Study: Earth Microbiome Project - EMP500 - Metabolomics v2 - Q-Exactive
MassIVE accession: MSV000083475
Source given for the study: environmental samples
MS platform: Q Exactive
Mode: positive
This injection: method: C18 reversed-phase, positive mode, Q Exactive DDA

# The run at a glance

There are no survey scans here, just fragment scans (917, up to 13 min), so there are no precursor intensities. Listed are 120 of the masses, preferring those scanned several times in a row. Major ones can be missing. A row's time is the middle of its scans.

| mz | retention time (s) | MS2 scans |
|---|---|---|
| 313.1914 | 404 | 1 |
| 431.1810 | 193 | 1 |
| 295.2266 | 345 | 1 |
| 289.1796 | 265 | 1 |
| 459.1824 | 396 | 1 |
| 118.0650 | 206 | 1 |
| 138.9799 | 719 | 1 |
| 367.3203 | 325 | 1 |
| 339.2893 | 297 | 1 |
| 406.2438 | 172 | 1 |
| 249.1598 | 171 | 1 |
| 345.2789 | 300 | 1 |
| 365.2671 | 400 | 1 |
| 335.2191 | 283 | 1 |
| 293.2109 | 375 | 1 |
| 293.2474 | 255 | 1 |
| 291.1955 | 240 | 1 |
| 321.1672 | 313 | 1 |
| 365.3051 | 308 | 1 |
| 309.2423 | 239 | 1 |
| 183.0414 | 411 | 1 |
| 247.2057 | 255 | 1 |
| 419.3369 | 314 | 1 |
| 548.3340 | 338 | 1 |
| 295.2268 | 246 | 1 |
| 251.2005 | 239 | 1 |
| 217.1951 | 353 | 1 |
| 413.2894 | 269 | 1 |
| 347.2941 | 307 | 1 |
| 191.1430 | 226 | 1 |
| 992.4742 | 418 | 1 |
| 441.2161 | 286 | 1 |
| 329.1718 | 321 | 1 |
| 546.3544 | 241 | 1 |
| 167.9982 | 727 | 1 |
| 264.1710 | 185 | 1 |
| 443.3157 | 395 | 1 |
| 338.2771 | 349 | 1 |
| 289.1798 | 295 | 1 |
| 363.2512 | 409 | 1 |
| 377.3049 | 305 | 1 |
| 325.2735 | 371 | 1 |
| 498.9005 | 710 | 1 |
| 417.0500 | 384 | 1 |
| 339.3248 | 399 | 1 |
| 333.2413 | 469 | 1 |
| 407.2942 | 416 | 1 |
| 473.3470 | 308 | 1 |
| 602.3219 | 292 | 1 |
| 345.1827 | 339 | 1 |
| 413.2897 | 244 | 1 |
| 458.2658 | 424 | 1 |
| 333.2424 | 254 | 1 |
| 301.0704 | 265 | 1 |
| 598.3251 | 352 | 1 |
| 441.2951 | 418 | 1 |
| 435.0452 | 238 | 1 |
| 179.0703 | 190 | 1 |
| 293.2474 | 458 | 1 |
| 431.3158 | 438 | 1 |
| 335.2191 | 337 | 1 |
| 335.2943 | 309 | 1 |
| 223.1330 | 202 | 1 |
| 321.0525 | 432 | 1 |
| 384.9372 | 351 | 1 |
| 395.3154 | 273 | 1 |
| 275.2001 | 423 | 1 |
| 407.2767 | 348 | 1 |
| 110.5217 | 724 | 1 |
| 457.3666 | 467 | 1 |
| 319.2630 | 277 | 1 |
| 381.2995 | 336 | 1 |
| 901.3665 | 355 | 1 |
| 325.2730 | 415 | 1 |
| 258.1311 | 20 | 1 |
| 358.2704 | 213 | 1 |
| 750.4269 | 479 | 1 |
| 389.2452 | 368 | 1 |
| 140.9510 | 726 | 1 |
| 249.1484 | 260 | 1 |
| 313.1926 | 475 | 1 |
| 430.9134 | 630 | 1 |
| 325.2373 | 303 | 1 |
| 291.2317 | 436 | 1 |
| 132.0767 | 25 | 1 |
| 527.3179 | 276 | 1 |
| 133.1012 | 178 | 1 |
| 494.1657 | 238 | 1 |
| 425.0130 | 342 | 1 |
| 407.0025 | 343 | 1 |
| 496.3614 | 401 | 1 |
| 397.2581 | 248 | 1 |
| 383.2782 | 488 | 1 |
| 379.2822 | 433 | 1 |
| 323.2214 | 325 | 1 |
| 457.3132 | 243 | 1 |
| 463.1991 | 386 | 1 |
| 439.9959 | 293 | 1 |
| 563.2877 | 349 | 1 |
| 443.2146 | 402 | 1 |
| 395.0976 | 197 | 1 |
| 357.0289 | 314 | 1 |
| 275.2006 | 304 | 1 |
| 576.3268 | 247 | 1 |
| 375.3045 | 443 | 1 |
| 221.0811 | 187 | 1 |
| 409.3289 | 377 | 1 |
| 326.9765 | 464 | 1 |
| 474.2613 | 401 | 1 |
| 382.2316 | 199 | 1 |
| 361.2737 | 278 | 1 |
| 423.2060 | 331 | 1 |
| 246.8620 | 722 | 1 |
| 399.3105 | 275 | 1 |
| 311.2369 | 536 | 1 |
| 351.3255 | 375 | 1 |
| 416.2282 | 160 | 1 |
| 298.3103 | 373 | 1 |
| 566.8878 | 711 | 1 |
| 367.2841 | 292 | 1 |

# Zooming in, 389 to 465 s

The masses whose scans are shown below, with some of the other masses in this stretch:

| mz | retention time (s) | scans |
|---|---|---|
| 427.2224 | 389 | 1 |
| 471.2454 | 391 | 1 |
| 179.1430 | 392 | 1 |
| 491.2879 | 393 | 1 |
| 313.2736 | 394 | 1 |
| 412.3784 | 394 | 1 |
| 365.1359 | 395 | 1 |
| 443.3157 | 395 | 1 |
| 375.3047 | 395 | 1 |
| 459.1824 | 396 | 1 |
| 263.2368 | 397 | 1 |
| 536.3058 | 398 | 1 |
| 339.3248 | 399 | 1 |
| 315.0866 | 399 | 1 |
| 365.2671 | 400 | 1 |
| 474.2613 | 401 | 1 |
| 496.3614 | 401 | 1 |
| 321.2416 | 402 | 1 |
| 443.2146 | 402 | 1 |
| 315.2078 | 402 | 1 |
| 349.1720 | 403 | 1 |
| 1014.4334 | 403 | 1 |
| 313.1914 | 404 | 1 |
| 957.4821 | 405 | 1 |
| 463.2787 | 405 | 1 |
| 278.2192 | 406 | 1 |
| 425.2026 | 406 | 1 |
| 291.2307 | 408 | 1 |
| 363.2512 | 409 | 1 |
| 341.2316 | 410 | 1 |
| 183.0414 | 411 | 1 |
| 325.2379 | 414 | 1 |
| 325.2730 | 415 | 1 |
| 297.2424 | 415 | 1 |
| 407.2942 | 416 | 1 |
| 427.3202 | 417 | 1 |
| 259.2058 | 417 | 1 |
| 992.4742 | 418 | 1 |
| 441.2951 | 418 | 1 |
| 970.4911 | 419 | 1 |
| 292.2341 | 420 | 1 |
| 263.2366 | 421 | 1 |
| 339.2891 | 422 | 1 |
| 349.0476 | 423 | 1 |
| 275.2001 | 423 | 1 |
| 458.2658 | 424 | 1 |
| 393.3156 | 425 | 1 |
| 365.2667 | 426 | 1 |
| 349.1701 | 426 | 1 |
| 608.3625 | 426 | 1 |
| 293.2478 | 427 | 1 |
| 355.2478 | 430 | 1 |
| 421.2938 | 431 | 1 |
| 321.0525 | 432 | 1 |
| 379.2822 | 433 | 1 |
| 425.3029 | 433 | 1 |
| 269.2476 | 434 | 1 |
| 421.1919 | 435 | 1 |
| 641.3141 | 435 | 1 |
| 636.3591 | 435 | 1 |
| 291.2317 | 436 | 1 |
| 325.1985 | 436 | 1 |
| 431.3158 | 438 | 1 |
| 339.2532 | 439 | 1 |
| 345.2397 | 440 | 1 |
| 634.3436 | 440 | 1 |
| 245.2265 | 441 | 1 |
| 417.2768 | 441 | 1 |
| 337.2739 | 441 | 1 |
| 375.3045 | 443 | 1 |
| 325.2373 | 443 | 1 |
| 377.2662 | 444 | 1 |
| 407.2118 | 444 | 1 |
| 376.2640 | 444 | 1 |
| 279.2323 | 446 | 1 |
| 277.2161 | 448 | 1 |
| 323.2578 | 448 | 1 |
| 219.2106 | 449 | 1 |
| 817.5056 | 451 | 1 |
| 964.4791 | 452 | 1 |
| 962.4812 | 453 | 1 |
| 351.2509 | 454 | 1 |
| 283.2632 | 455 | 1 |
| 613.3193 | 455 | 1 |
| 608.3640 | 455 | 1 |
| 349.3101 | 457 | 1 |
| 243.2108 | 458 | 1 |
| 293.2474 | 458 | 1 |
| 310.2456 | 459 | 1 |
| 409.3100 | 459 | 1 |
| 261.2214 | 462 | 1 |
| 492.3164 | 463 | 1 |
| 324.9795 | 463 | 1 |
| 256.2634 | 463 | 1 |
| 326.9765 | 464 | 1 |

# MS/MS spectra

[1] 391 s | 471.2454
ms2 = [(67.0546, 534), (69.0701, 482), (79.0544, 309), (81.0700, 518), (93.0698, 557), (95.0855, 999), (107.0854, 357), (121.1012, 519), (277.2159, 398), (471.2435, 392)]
By mass alone: 107.0854 C8H11+, 95.0855 C7H11+, 93.0698 C7H9+, 81.0700 C6H9+, 79.0544 C6H7+, 69.0701 C5H9+, 67.0546 C5H7+. Tentative formulas, best first: C21H35N4O8+, score 0.08.

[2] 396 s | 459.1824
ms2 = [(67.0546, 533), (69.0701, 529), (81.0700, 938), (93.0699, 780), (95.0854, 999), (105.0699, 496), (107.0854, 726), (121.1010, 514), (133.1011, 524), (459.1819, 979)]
By mass alone: 107.0854 C8H11+, 105.0699 C8H9+, 95.0854 C7H11+, 93.0699 C7H9+, 81.0700 C6H9+, 69.0701 C5H9+, 67.0546 C5H7+. Tentative formulas, best first: C16H31N2O13+, score 0.42.

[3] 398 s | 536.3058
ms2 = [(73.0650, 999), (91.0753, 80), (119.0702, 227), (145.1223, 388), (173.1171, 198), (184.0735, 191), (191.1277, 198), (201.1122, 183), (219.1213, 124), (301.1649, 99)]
C25H46NO11+; most likely C25H42O11 as [M+NH4]+. No structure assigned. Another ion of the same compound would help confirm this.
Assigned peaks:
73.0650 = C4H9O+
91.0753 = C4H11O2+
119.0702 = C5H11O3+
145.1223 = C8H17O2+
173.1171 = C9H17O3+
191.1277 = C9H19O4+
201.1122 = C10H17O4+
301.1649 = C15H25O6+

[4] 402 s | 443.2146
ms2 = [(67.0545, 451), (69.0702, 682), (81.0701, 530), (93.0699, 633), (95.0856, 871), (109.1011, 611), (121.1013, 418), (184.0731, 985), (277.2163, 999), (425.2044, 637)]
Losses from the precursor: H2O to 425.2044. Tentative formulas, best first: C22H32N2NaO6+, score 0.58. Top candidate: [M+Na]+ of C22H32N2O6. Under C22H32N2NaO6+: assigned ions: 425.2044 C22H30N2NaO5+, 277.2163 C18H29O2+, 109.1011 C8H13+, 95.0856 C7H11+, 93.0699 C7H9+, 81.0701 C6H9+, 69.0702 C5H9+, 67.0545 C5H7+.

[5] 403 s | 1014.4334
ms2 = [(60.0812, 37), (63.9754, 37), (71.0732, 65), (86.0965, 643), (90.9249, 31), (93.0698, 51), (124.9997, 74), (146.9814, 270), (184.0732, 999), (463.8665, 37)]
By mass alone: 93.0698 C7H9+, 86.0965 C5H12N+.

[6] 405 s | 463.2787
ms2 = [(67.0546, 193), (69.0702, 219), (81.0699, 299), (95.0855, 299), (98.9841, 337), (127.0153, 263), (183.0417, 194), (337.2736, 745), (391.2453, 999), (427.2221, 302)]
By mass alone: 95.0855 C7H11+, 81.0699 C6H9+, 69.0702 C5H9+, 67.0546 C5H7+.

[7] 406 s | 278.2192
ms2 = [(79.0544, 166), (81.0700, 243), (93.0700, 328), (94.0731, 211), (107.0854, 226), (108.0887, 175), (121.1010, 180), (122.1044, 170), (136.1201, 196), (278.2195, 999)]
Ion formula C18H29O2+; adduct and structure open. The selected precursor is its M+1 isotope peak.

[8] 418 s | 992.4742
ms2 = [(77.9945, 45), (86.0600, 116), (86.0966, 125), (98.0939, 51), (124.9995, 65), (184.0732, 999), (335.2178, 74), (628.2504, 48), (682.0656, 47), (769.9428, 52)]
By mass alone: 86.0966 C5H12N+, 86.0600 C4H8NO+.

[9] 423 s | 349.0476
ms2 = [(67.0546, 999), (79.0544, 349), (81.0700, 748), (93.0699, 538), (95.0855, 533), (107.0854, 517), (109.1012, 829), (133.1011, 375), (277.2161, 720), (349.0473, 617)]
By mass alone: 109.1012 C8H13+, 107.0854 C8H11+, 95.0855 C7H11+, 93.0699 C7H9+, 81.0700 C6H9+, 79.0544 C6H7+, 67.0546 C5H7+. Tentative formulas, best first: C18H18ClOS2+, score 0.49.

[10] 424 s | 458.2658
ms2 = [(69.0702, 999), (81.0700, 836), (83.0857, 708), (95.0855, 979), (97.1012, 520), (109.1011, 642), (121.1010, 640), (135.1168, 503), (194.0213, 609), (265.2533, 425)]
By mass alone: 109.1011 C8H13+, 97.1012 C7H13+, 95.0855 C7H11+, 83.0857 C6H11+, 81.0700 C6H9+, 69.0702 C5H9+. Tentative formulas, best first: C23H41NO6P+, score 0.44.

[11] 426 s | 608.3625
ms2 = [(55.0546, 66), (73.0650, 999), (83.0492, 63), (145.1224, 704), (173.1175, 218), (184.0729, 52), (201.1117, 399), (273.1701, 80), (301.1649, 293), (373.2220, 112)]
By mass alone: 173.1175 C9H17O3+, 145.1224 C8H17O2+, 83.0492 C5H7O+, 73.0650 C4H9O+, 55.0546 C4H7+.

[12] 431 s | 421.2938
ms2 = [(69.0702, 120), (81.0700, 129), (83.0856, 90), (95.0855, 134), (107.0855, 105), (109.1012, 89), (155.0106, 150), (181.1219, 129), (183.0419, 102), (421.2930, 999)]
By mass alone: 109.1012 C8H13+, 107.0855 C8H11+, 95.0855 C7H11+, 83.0856 C6H11+, 81.0700 C6H9+, 69.0702 C5H9+.

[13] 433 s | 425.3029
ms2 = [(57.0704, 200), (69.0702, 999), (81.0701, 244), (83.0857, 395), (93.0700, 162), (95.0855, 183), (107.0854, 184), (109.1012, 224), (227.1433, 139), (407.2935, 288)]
Tentative formulas, best first: C21H46O6P+, score 0.87; C26H42NaO3+, score 0.12. Top candidate: [M+H]+ of C21H45O6P. Under C21H46O6P+: assigned ions: 109.1012 C8H13+, 107.0854 C8H11+, 95.0855 C7H11+, 93.0700 C7H9+, 83.0857 C6H11+, 81.0701 C6H9+, 69.0702 C5H9+, 57.0704 C4H9+.

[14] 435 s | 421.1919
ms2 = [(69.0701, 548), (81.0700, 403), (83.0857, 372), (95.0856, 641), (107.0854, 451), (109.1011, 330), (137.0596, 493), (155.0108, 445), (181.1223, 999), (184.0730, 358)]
By mass alone: 137.0596 C8H9O2+, 109.1011 C8H13+, 107.0854 C8H11+, 95.0856 C7H11+, 83.0857 C6H11+, 81.0700 C6H9+, 69.0701 C5H9+.

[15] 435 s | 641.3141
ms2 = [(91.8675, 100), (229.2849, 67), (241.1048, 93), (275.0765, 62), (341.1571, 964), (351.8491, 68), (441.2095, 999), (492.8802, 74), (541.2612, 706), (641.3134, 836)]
C30H50NaO13+; most likely C30H50O13 as [M+Na]+. No structure assigned. Another ion of the same compound would help confirm this.
Assigned peaks:
241.1048 = C10H18NaO5+
275.0765 = C11H15O8+
341.1571 = C15H26NaO7+
441.2095 = C20H34NaO9+
541.2612 = C25H42NaO11+
641.3134 = C30H50NaO13+ precursor

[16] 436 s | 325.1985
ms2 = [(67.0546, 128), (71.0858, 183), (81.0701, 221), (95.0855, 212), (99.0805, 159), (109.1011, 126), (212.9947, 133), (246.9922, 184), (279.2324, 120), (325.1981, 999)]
By mass alone: 109.1011 C8H13+, 99.0805 C6H11O+, 95.0855 C7H11+, 81.0701 C6H9+, 71.0858 C5H11+, 67.0546 C5H7+.

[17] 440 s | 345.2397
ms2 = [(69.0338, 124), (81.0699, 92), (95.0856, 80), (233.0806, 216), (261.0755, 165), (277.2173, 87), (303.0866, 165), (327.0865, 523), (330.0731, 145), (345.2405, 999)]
Ion formula C20H34NaO3+; adduct and structure open. This scan alone may not settle the call.

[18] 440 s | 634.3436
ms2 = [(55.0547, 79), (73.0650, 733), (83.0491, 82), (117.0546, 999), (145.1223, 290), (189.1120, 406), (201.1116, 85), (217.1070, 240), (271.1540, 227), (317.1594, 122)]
Tentative formulas, best first: C30H52NO13+, score 0.75. Top candidate: [M+NH4]+ of C30H48O13. Under C30H52NO13+: assigned ions: 317.1594 C15H25O7+, 271.1540 C14H23O5+, 217.1070 C10H17O5+, 201.1116 C10H17O4+, 189.1120 C9H17O4+, 145.1223 C8H17O2+, 117.0546 C5H9O3+, 83.0491 C5H7O+, 73.0650 C4H9O+, 55.0547 C4H7+.

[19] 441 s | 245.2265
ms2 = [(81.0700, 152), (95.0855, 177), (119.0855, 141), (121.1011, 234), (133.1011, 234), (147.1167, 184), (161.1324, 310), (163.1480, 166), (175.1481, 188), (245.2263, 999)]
Ion formula C18H29+; adduct and structure open.
Assigned peaks:
81.0700 = C6H9+
95.0855 = C7H11+
119.0855 = C9H11+
161.1324 = C12H17+ (loss of C6H12)
163.1480 = C12H19+ (loss of C6H10)
175.1481 = C13H19+ (loss of C5H10)
245.2263 = C18H29+ precursor

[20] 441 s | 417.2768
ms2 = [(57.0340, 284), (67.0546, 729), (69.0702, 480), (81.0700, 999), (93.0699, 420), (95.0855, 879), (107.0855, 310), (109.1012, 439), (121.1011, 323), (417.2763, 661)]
Ion formula probably C27H38NaO2+. Another ion of the same compound would help confirm this.
Assigned peaks:
57.0340 = C3H5O+
67.0546 = C5H7+
69.0702 = C5H9+
81.0700 = C6H9+
93.0699 = C7H9+
95.0855 = C7H11+
107.0855 = C8H11+
109.1012 = C8H13+
417.2763 = C27H38NaO2+ precursor

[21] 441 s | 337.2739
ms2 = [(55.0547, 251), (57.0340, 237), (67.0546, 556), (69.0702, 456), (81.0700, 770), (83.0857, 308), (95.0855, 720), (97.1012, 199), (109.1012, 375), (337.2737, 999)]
Ion formula C21H37O3+; adduct and structure open.
Assigned peaks:
55.0547 = C4H7+
57.0340 = C3H5O+
67.0546 = C5H7+
69.0702 = C5H9+
81.0700 = C6H9+
83.0857 = C6H11+
95.0855 = C7H11+
97.1012 = C7H13+
109.1012 = C8H13+
337.2737 = C21H37O3+ precursor

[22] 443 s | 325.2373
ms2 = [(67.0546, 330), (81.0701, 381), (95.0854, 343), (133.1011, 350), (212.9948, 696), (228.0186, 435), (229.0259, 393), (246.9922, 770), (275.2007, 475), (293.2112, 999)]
C19H33O4+; most likely C19H32O4 as [M+H]+. No structure assigned.
Assigned peaks:
67.0546 = C5H7+
81.0701 = C6H9+
95.0854 = C7H11+
275.2007 = C18H27O2+
293.2112 = C18H29O3+ (loss of CH4O)

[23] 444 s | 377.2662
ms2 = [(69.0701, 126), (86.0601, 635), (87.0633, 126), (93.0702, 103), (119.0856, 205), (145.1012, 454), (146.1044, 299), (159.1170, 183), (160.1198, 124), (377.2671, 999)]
Ion formula probably C21H38NaO4+. Another ion of the same compound would help confirm this.
Assigned peaks:
69.0701 = C5H9+
93.0702 = C7H9+
119.0856 = C9H11+
159.1170 = C12H15+
377.2671 = C21H38NaO4+ precursor

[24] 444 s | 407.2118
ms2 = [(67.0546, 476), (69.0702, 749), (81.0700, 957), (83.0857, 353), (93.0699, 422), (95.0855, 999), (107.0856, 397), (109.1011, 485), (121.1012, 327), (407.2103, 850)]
By mass alone: 109.1011 C8H13+, 107.0856 C8H11+, 95.0855 C7H11+, 93.0699 C7H9+, 83.0857 C6H11+, 81.0700 C6H9+, 69.0702 C5H9+, 67.0546 C5H7+.

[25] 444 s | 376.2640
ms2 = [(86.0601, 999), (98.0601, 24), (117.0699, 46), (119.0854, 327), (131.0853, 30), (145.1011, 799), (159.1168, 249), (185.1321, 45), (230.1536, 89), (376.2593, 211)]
Ion formula probably C26H34NO+.
Assigned peaks:
86.0601 = C4H8NO+
117.0699 = C9H9+
119.0854 = C9H11+
159.1168 = C12H15+
185.1321 = C14H17+
230.1536 = C15H20NO+
376.2593 = C26H34NO+ precursor

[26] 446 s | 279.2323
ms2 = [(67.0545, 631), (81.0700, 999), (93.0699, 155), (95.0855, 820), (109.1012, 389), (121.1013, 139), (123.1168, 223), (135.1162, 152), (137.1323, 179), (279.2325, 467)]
Ion formula C18H31O2+; adduct and structure open. Class: Fatty Acyls.
Assigned peaks:
67.0545 = C5H7+
81.0700 = C6H9+
93.0699 = C7H9+
95.0855 = C7H11+
109.1012 = C8H13+
137.1323 = C10H17+
279.2325 = C18H31O2+ precursor

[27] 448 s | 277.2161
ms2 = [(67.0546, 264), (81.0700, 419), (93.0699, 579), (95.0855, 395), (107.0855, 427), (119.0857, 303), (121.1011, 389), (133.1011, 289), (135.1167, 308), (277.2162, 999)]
Ion formula C18H29O2+; adduct and structure open.
Assigned peaks:
67.0546 = C5H7+
81.0700 = C6H9+
93.0699 = C7H9+
95.0855 = C7H11+
107.0855 = C8H11+
119.0857 = C9H11+
277.2162 = C18H29O2+ precursor

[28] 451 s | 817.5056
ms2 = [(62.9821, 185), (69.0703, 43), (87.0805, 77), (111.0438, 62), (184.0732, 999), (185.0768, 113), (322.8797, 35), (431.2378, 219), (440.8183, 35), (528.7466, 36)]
By mass alone: 111.0438 C6H7O2+, 87.0805 C5H11O+.

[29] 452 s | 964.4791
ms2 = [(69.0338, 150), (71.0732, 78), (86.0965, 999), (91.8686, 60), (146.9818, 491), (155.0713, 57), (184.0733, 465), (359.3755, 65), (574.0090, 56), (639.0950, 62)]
By mass alone: 86.0965 C5H12N+, 69.0338 C4H5O+.

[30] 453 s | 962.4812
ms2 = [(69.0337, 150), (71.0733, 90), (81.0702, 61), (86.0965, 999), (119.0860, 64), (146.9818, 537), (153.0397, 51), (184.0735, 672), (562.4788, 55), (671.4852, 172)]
By mass alone: 119.0860 C9H11+, 86.0965 C5H12N+, 81.0702 C6H9+, 69.0337 C4H5O+.

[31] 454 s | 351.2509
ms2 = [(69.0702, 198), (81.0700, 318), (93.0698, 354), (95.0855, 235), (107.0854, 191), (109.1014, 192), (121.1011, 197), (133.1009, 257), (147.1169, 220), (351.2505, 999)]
Ion formula probably C19H36NaO4+. Another ion of the same compound would help confirm this.
Assigned peaks:
69.0702 = C5H9+
81.0700 = C6H9+
93.0698 = C7H9+
95.0855 = C7H11+
107.0854 = C8H11+
109.1014 = C8H13+
351.2505 = C19H36NaO4+ precursor

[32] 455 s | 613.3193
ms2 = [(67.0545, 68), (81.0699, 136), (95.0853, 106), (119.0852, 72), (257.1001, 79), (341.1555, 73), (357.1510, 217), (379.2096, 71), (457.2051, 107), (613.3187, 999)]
By mass alone: 119.0852 C9H11+, 95.0853 C7H11+, 81.0699 C6H9+, 67.0545 C5H7+. Tentative formulas, best first: C29H50NaO12+, score 0.10.

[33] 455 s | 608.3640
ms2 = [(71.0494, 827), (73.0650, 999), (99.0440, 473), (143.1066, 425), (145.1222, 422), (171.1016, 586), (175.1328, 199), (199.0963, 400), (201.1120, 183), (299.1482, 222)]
Tentative formulas, best first: C29H54NO12+, score 0.71. Top candidate: [M+NH4]+ of C29H50O12. Under C29H54NO12+: fragment formulas: 299.1482 C15H23O6+, 201.1120 C10H17O4+, 199.0963 C10H15O4+, 175.1328 C9H19O3+, 171.1016 C9H15O3+, 145.1222 C8H17O2+, 143.1066 C8H15O2+, 99.0440 C5H7O2+, 73.0650 C4H9O+, 71.0494 C4H7O+.

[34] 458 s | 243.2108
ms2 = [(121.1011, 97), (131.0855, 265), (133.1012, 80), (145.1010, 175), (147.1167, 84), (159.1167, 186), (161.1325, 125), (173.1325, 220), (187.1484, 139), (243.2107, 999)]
Ion formula C18H27+; adduct and structure open.
Assigned peaks:
159.1167 = C12H15+ (loss of C6H12)
161.1325 = C12H17+ (loss of C6H10)
173.1325 = C13H17+ (loss of C5H10)
187.1484 = C14H19+ (loss of C4H8)
243.2107 = C18H27+ precursor

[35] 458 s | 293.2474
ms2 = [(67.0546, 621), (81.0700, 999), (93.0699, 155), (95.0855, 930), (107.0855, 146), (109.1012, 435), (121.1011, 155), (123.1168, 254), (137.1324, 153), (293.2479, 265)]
A weak lead: FA 18:3 methyl ester, C19H32O2, [M+H]+.
Assigned peaks:
67.0546 = C5H7+
81.0700 = C6H9+
93.0699 = C7H9+
95.0855 = C7H11+
107.0855 = C8H11+
109.1012 = C8H13+
137.1324 = C10H17+
293.2479 = C19H33O2+ precursor

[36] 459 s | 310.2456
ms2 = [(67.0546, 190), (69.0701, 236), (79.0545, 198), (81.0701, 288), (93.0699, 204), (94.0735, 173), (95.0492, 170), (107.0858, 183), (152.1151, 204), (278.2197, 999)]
Ion formula C19H33O3+; adduct and structure open. The selected precursor is its M+1 isotope peak.

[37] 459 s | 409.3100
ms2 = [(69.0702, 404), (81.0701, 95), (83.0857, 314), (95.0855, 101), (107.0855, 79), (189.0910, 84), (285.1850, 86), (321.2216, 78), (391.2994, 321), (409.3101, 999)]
Ion formula C28H41O2+; adduct and structure open.
Assigned peaks:
69.0702 = C5H9+
81.0701 = C6H9+
83.0857 = C6H11+
95.0855 = C7H11+
107.0855 = C8H11+
189.0910 = C12H13O2+
285.1850 = C19H25O2+
321.2216 = C23H29O+ (loss of C5H12O)
391.2994 = C28H39O+ (loss of H2O)
409.3101 = C28H41O2+ precursor

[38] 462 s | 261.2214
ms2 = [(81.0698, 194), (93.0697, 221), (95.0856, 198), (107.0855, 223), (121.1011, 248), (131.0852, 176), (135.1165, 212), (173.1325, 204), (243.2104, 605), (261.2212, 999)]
A weak lead: FA 18:3, C18H30O2, [M+H-H2O]+.
Assigned peaks:
81.0698 = C6H9+
93.0697 = C7H9+
95.0856 = C7H11+
107.0855 = C8H11+
173.1325 = C13H17+ (loss of C5H12O)
243.2104 = C18H27+ (loss of H2O)
261.2212 = C18H29O+ precursor

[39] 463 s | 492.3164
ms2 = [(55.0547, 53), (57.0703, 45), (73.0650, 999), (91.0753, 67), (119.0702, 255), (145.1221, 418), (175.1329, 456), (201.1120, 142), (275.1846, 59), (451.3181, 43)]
Ion formula probably C24H46NO9+.
Assigned peaks:
55.0547 = C4H7+
57.0703 = C4H9+
73.0650 = C4H9O+
91.0753 = C4H11O2+
119.0702 = C5H11O3+
145.1221 = C8H17O2+
175.1329 = C9H19O3+
201.1120 = C10H17O4+
275.1846 = C14H27O5+

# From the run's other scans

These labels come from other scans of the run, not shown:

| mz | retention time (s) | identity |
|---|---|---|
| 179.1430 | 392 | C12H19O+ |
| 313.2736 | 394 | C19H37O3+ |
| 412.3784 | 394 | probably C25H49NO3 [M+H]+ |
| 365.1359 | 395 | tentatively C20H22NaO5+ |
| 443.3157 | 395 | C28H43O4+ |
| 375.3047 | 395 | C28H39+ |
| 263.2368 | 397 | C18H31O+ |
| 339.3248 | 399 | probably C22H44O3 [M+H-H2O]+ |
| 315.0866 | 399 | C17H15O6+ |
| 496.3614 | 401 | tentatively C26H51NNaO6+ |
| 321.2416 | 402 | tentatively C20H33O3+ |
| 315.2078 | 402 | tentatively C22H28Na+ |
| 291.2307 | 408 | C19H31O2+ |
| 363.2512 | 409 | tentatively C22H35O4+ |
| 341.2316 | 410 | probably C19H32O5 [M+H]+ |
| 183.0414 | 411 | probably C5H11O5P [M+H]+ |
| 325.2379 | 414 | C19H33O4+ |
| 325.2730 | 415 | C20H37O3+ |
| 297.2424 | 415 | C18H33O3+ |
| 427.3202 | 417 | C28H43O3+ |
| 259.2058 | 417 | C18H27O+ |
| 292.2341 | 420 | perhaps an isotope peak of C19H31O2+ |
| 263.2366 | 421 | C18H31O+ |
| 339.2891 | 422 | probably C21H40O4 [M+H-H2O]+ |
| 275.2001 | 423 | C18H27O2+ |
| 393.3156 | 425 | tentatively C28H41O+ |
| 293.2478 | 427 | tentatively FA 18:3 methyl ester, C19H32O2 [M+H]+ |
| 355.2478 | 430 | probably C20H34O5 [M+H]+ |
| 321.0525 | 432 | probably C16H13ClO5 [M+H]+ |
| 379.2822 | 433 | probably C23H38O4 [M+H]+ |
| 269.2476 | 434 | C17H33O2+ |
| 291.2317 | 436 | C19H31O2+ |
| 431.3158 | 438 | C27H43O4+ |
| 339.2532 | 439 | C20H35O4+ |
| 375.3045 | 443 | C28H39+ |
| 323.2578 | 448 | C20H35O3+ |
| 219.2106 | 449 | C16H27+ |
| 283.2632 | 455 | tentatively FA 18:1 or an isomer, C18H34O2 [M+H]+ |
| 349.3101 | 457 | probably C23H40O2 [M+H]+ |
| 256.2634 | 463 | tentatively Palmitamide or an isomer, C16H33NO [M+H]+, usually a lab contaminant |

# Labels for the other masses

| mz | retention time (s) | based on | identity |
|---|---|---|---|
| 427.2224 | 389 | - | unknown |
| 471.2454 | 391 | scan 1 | unknown |
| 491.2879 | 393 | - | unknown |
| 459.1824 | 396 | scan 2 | unknown |
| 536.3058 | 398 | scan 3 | probably C25H42O11 [M+NH4]+ |
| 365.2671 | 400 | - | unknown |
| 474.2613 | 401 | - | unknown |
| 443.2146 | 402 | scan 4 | unknown |
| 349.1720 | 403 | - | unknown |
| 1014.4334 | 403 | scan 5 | unknown |
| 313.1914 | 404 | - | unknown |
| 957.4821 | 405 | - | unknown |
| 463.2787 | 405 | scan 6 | unknown |
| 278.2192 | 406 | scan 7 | perhaps an isotope peak of C18H29O2+ |
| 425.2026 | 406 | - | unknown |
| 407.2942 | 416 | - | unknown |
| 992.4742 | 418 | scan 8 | unknown |
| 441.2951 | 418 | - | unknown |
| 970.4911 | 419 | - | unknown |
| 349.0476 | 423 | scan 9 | unknown |
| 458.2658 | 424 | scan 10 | unknown |
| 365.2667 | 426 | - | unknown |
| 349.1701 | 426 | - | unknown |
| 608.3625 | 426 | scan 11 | unknown |
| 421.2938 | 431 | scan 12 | unknown |
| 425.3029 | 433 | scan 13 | unknown |
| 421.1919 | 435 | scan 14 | unknown |
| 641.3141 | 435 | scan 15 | probably C30H50O13 [M+Na]+ |
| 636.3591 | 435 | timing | probably [M+NH4]+ of the molecule that gives 641.3141 (C30H50O13) |
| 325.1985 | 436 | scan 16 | unknown |
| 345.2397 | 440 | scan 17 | probably C20H34NaO3+ |
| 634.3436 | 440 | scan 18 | unknown |
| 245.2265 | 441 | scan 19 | C18H29+ |
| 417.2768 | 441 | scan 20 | tentatively C27H38NaO2+ |
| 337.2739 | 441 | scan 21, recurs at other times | C21H37O3+ (perhaps background, or a peak's tail) |
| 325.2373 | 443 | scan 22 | probably C19H32O4 [M+H]+ |
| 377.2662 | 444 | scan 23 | tentatively C21H38NaO4+ |
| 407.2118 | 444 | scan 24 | unknown |
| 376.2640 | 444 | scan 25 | tentatively C26H34NO+ |
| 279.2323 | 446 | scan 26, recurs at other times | C18H31O2+ (perhaps background, or a peak's tail) |
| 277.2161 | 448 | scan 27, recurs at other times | C18H29O2+ (perhaps background, or a peak's tail) |
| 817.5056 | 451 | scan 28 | unknown |
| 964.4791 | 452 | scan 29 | unknown |
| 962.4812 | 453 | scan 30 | unknown |
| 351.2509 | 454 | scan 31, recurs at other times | tentatively C19H36NaO4+ (perhaps background, or a peak's tail) |
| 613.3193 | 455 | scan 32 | unknown |
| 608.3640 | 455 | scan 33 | unknown |
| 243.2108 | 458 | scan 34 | C18H27+ |
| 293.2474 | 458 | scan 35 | tentatively FA 18:3 methyl ester, C19H32O2 [M+H]+ |
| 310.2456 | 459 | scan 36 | perhaps an isotope peak of C19H33O3+ |
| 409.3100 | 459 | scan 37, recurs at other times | C28H41O2+ (perhaps background, or a peak's tail) |
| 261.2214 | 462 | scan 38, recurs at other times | tentatively FA 18:3, C18H30O2 [M+H-H2O]+ (perhaps background, or a peak's tail) |
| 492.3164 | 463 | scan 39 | tentatively C24H46NO9+ |
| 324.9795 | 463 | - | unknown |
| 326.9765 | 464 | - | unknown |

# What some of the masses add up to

- At 435 s, 2 masses probably come from one molecule, C30H50O13: 641.3141 [M+Na]+ and 636.3591 [M+NH4]+.